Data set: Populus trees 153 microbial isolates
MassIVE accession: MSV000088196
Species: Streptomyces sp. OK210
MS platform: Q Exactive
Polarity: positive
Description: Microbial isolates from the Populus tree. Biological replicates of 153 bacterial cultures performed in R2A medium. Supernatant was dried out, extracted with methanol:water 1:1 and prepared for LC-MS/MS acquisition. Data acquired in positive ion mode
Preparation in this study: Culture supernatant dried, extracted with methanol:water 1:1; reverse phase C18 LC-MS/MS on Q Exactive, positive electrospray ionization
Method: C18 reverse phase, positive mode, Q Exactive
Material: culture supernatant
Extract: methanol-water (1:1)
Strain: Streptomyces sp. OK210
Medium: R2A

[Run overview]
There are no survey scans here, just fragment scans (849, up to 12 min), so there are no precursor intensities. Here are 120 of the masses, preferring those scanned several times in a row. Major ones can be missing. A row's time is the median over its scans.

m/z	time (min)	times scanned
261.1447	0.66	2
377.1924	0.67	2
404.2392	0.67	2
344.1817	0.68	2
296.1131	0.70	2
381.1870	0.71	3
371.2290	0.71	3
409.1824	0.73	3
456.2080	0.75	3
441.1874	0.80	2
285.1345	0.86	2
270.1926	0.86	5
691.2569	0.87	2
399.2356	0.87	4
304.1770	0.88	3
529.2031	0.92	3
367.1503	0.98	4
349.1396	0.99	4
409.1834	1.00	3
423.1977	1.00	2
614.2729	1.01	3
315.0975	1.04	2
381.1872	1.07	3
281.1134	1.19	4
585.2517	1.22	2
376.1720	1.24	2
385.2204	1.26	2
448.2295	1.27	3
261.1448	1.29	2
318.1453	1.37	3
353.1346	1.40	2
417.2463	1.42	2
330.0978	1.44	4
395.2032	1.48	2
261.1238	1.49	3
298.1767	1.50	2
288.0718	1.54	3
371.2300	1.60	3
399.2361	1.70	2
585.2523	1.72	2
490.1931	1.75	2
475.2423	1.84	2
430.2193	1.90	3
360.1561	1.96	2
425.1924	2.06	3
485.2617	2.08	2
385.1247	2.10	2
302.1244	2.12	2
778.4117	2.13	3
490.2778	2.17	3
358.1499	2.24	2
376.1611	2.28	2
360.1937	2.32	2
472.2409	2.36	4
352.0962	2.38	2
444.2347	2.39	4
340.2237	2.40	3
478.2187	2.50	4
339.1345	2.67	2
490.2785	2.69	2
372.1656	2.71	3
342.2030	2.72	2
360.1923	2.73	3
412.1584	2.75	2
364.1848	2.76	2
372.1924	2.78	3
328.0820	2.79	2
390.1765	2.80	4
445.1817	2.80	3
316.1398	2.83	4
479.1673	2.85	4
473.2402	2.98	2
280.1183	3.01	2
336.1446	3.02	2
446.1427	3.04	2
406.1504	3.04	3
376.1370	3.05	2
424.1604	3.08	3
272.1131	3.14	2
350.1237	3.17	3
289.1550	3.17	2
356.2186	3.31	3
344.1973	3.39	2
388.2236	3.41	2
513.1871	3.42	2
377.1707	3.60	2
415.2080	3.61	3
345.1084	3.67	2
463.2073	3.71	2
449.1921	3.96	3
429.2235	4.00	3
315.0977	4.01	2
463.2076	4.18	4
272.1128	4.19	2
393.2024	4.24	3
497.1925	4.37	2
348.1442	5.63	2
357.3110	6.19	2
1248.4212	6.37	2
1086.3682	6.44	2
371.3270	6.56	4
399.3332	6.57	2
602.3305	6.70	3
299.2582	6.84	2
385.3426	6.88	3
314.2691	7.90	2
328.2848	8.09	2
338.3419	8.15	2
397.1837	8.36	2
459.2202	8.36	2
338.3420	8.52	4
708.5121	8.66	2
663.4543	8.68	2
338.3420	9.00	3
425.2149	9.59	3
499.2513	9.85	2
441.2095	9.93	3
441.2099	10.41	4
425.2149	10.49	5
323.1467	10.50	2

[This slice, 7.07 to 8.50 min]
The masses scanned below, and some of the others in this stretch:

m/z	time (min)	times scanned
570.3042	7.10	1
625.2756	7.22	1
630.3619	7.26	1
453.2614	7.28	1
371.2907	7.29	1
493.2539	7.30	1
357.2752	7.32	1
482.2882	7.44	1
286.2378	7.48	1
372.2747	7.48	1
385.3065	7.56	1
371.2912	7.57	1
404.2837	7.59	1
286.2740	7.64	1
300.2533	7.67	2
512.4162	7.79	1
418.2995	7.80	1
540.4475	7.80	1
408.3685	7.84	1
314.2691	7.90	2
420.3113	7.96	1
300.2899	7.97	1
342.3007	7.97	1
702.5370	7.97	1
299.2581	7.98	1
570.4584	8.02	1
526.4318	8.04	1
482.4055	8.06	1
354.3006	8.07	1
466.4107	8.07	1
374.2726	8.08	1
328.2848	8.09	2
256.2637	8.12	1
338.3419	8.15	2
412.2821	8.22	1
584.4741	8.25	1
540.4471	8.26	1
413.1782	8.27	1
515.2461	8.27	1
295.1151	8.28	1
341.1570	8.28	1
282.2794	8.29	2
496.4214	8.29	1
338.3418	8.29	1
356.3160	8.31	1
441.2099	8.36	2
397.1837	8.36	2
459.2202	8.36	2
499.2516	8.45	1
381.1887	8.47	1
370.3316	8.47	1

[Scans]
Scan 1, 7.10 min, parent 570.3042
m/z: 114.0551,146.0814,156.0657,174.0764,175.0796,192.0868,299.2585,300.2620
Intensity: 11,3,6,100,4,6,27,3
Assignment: Low-mass fragments fit 174.0764 C7H12NO4+, 156.0657 C7H10NO3+, 114.0551 C5H8NO2+.

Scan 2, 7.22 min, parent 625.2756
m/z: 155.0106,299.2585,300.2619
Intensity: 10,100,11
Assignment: Fragment formulas: 299.2585 C18H35O3+, 155.0106 C3H8O5P+. Tentative composition C24H51O14P2+. Likely class: Glycerophospholipids.

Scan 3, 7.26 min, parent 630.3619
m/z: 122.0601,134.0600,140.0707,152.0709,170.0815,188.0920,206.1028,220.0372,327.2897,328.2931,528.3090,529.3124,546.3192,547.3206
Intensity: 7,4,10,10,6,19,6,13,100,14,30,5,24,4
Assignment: Low-mass fragments fit 170.0815 C8H12NO3+, 152.0709 C8H10NO2+, 140.0707 C7H10NO2+, 122.0601 C7H8NO+. Tentative formulas, best first: C33H53NNaO9+ 0.16.

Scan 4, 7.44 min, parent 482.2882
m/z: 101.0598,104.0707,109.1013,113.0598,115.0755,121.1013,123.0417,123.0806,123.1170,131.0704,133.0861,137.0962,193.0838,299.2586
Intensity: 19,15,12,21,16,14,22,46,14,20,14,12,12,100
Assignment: Low-mass fragments fit 131.0704 C6H11O3+, 123.0806 C8H11O+, 115.0755 C6H11O2+, 113.0598 C6H9O2+, 101.0598 C5H9O2+.

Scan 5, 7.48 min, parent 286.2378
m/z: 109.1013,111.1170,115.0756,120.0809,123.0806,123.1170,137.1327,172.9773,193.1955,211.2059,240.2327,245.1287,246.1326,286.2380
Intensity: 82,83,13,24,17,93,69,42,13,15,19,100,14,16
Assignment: Neutral losses: CH2O2 to 240.2327, C2H5NO2 to 211.2059. Fragments: 137.1327 C10H17+, 123.1170 C9H15+, 111.1170 C8H15+, 109.1013 C8H13+. Tentative composition C16H32NO3+.

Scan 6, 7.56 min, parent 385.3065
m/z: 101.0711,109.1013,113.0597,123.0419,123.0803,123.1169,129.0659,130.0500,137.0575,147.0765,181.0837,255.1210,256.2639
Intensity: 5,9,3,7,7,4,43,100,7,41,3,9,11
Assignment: Neutral losses: C5H7NO3 to 256.2639. Tentative composition C21H41N2O4+. This ion alone may not settle the call.

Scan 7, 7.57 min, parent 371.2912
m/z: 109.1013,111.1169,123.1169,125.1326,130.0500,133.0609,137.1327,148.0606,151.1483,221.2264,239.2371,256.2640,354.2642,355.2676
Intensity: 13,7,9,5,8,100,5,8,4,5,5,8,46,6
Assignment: Neutral losses: NH3 to 354.2642. Likely 4-amino-2-(hexadecanoylamino)-4-oxobutanoic acid, CCCCCCCCCCCCCCCC(=O)NC(CC(N)=O)C(=O)O or a close isomer (C20H38N2O4, [M+H]+). Likely class: Carboxylic acids and derivatives.
Structure candidates for C20H38N2O4 [M+H]+, most likely first: 0.47 4-amino-2-(hexadecanoylamino)-4-oxobutanoic acid, CCCCCCCCCCCCCCCC(=O)NC(CC(N)=O)C(=O)O; 0.53 something else

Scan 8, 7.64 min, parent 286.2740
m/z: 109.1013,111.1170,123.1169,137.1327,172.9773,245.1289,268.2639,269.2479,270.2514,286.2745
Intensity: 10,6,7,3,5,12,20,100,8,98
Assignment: Neutral losses: NH3 to 269.2479, H2O to 268.2639. Fragment formulas: 269.2479 C17H33O2+, 268.2639 C17H34NO+, 123.1169 C9H15+, 109.1013 C8H13+. Tentatively the lipid NAE 15:0 (C17H35NO2, [M+H]+).

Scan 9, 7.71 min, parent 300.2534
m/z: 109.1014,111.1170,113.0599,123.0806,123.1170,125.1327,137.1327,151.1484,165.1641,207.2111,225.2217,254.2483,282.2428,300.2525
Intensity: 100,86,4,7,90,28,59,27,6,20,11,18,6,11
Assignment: Neutral losses: CH2O2 to 254.2483, C2H5NO2 to 225.2217. [M+H]+ of C17H33NO3; a weak lead is Gly-C15:0, CCCCCCCCCCCCCCC(=O)NCC(=O)O or something close to it.

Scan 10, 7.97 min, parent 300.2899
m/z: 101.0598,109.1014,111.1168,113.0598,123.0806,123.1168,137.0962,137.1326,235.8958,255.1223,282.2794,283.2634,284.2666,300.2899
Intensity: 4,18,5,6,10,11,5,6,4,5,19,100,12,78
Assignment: Neutral losses: NH3 to 283.2634, H2O to 282.2794. Assigned product ions: 283.2634 C18H35O2+, 282.2794 C18H36NO+. Likely formula C18H37NO2 ([M+H]+, ion C18H38NO2+).
Structure candidates for C18H37NO2 [M+H]+, most likely first: 0.27 Palmitoylethanolamide, CCCCCCCCCCCCCCCC(=O)NCCO; 0.05 2-aminoethyl hexadecanoate, CCCCCCCCCCCCCCCC(=O)OCCN; 0.68 something else

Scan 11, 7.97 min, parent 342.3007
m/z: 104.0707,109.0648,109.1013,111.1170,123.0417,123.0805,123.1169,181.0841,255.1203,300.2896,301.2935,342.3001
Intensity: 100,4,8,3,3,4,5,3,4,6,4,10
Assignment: Fragments: 109.1013 C8H13+, 104.0707 C4H10NO2+. Ion formula C20H40NO3+; adduct and structure open.

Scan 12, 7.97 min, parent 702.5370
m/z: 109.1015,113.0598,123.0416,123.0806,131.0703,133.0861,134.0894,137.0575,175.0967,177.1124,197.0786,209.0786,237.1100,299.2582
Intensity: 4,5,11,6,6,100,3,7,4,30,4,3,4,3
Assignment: Peaks explained: 177.1124 C8H17O4+, 175.0967 C8H15O4+, 133.0861 C6H13O3+, 131.0703 C6H11O3+, 123.0806 C8H11O+, 113.0598 C6H9O2+. Likely formula C35H72O12 ([M+NH4]+, ion C35H76NO12+). Likely class: Organooxygen compounds.
Structure candidates for C35H72O12 [M+NH4]+, most likely first: 0.16 CCCCCCCCCCCCCOCCOCCOCCOCCOCCOCCOCCOCCOCCOCCOCCO; 0.04 CC(C)CCCCCCCCCCOCCOCCOCCOCCOCCOCCOCCOCCOCCOCCOCCO; 0.80 something else

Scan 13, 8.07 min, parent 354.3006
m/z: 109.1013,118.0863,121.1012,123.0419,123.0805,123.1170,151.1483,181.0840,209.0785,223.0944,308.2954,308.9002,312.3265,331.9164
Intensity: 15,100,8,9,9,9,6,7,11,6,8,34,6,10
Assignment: Assigned ions: 308.2954 C20H38NO+, 123.1170 C9H15+, 123.0805 C8H11O+, 121.1012 C9H13+, 118.0863 C5H12NO2+, 109.1013 C8H13+. Likely formula C21H39NO3 ([M+H]+, ion C21H40NO3+). Likely class: Carboxylic acids and derivatives.

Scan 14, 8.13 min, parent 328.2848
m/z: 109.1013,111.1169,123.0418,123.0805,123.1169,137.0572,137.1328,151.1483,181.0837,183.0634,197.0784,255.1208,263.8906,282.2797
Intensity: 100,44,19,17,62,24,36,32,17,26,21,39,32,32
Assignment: Neutral losses: CH2O2 to 282.2797. Fragments: 123.1169 C9H15+, 109.1013 C8H13+. Tentative composition C19H38NO3+.

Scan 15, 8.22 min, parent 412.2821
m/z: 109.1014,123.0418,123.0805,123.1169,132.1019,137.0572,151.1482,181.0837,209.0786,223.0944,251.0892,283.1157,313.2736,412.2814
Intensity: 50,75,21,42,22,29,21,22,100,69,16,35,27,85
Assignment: Ion formula C24H39NNaO3+; adduct and structure open. Likely class: Carboxylic acids and derivatives. This ion alone may not settle the call.

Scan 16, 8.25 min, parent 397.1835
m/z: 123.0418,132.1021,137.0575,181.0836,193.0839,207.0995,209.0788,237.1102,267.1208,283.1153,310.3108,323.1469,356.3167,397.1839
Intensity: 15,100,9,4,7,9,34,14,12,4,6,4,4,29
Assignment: Ion formula C18H30NaO8+; adduct and structure open. This scan alone may not settle the call.

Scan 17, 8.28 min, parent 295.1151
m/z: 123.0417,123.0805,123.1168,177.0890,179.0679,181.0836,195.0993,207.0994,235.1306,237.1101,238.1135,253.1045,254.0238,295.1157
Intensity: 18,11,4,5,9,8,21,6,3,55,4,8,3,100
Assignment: Neutral losses: C2H2O to 253.1045. Fragments: 237.1101 C11H18NaO4+, 195.0993 C9H16NaO3+, 123.0417 C5H8NaO2+. Tentative composition C13H20NaO6+.

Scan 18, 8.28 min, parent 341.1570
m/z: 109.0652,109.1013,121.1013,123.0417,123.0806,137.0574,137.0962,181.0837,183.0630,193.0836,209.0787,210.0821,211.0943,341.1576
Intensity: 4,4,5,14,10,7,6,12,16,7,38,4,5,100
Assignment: Assigned ions: 209.0787 C9H14NaO4+, 183.0630 C7H12NaO4+, 181.0837 C8H14NaO3+, 123.0417 C5H8NaO2+. Likely formula C15H26O7 ([M+Na]+, ion C15H26NaO7+).

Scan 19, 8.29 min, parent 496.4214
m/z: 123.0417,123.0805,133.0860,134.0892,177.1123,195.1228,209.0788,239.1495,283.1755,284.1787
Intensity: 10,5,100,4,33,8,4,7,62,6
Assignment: Assigned product ions: 283.1755 C12H27O7+, 239.1495 C10H23O6+, 195.1228 C8H19O5+, 123.0805 C8H11O+. [M+NH4]+ of C26H54O7; a weak lead is 3,6,9,12,15,18-Hexaoxadotriacontan-1-ol, CCCCCCCCCCCCCCOCCOCCOCCOCCOCCOCCO or something close to it. Likely class: Organooxygen compounds.
Structure candidates for C26H54O7 [M+NH4]+, most likely first: 0.43 3,6,9,12,15,18-Hexaoxadotriacontan-1-ol, CCCCCCCCCCCCCCOCCOCCOCCOCCOCCOCCO; 0.07 CCCCCCCCCCCCC(C)OCCOCCOCCOCCOCCOCCO (in silico); 0.50 something else

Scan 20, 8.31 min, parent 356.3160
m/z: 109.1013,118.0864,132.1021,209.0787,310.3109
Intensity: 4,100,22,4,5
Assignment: Fragments: 310.3109 C20H40NO+, 132.1021 C6H14NO2+, 118.0864 C5H12NO2+. Likely N-Palmitoyl valine, CCCCCCCCCCCCCCCC(=O)NC(C(=O)O)C(C)C or a close isomer (C21H41NO3, [M+H]+). Likely class: Carboxylic acids and derivatives.
Structure candidates for C21H41NO3 [M+H]+, most likely first: 0.11 N-Palmitoyl valine, CCCCCCCCCCCCCCCC(=O)NC(C(=O)O)C(C)C; 0.89 something else

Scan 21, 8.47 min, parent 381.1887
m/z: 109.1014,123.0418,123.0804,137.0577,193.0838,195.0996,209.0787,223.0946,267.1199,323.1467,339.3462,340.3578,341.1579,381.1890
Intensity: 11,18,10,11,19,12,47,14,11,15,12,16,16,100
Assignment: Assigned product ions: 209.0787 C9H14NaO4+, 193.0838 C9H14NaO3+, 123.0418 C5H8NaO2+. Likely formula C18H30O7 ([M+Na]+, ion C18H30NaO7+).

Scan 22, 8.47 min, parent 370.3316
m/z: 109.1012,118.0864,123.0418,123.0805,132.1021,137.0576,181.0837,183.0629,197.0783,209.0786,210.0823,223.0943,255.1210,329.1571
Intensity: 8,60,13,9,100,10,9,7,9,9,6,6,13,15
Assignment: Assigned ions: 132.1021 C6H14NO2+, 118.0864 C5H12NO2+. Likely formula C22H43NO3 ([M+H]+, ion C22H44NO3+). Likely class: Carboxylic acids and derivatives.

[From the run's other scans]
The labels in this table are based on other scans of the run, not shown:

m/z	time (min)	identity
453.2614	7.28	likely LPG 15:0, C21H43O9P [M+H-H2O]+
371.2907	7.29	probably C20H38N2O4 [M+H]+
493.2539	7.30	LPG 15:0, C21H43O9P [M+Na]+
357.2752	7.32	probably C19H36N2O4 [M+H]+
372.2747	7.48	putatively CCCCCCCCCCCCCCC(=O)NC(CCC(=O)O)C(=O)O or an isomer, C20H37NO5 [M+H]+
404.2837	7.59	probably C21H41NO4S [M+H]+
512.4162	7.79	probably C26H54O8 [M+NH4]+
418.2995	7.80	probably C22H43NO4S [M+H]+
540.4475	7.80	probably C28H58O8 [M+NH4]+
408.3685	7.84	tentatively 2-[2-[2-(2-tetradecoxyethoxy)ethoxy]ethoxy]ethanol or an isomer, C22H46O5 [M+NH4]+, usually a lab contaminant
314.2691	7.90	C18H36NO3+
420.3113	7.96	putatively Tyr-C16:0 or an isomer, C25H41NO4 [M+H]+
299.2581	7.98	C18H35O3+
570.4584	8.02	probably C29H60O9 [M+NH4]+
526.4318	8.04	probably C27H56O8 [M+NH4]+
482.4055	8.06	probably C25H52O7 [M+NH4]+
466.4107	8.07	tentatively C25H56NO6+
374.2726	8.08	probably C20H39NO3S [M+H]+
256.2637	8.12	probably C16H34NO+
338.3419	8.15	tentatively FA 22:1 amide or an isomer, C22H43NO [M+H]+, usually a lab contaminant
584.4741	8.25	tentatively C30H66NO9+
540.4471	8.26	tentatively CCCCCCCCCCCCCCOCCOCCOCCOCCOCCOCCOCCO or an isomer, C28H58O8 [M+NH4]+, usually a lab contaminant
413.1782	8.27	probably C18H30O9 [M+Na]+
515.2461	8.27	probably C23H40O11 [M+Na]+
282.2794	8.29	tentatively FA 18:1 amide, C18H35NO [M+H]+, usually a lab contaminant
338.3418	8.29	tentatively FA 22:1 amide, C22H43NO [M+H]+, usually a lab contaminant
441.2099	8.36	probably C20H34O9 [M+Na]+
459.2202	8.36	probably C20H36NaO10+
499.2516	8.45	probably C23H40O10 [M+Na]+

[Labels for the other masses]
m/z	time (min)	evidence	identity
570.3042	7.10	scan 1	unknown
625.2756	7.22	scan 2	tentatively C24H51O14P2+
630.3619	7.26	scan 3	unknown
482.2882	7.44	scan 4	unknown
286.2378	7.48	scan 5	tentatively C16H32NO3+
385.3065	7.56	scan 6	tentatively C21H41N2O4+
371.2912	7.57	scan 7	likely 4-amino-2-(hexadecanoylamino)-4-oxobutanoic acid or an isomer, C20H38N2O4 [M+H]+
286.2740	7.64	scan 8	tentatively NAE 15:0, C17H35NO2 [M+H]+
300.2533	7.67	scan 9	tentatively Gly-C15:0 or an isomer, C17H33NO3 [M+H]+
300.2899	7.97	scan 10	probably C18H37NO2 [M+H]+
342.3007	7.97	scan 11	C20H40NO3+
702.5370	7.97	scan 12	probably C35H72O12 [M+NH4]+
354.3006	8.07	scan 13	probably C21H39NO3 [M+H]+
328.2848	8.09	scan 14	tentatively C19H38NO3+
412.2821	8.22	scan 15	probably C24H39NNaO3+
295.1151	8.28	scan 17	tentatively C13H20NaO6+
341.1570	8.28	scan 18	probably C15H26O7 [M+Na]+
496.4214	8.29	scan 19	tentatively 3,6,9,12,15,18-Hexaoxadotriacontan-1-ol or an isomer, C26H54O7 [M+NH4]+, usually a lab contaminant
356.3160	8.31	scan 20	likely N-Palmitoyl valine or an isomer, C21H41NO3 [M+H]+
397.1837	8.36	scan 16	probably C18H30NaO8+
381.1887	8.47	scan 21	probably C18H30O7 [M+Na]+
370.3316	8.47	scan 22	probably C22H43NO3 [M+H]+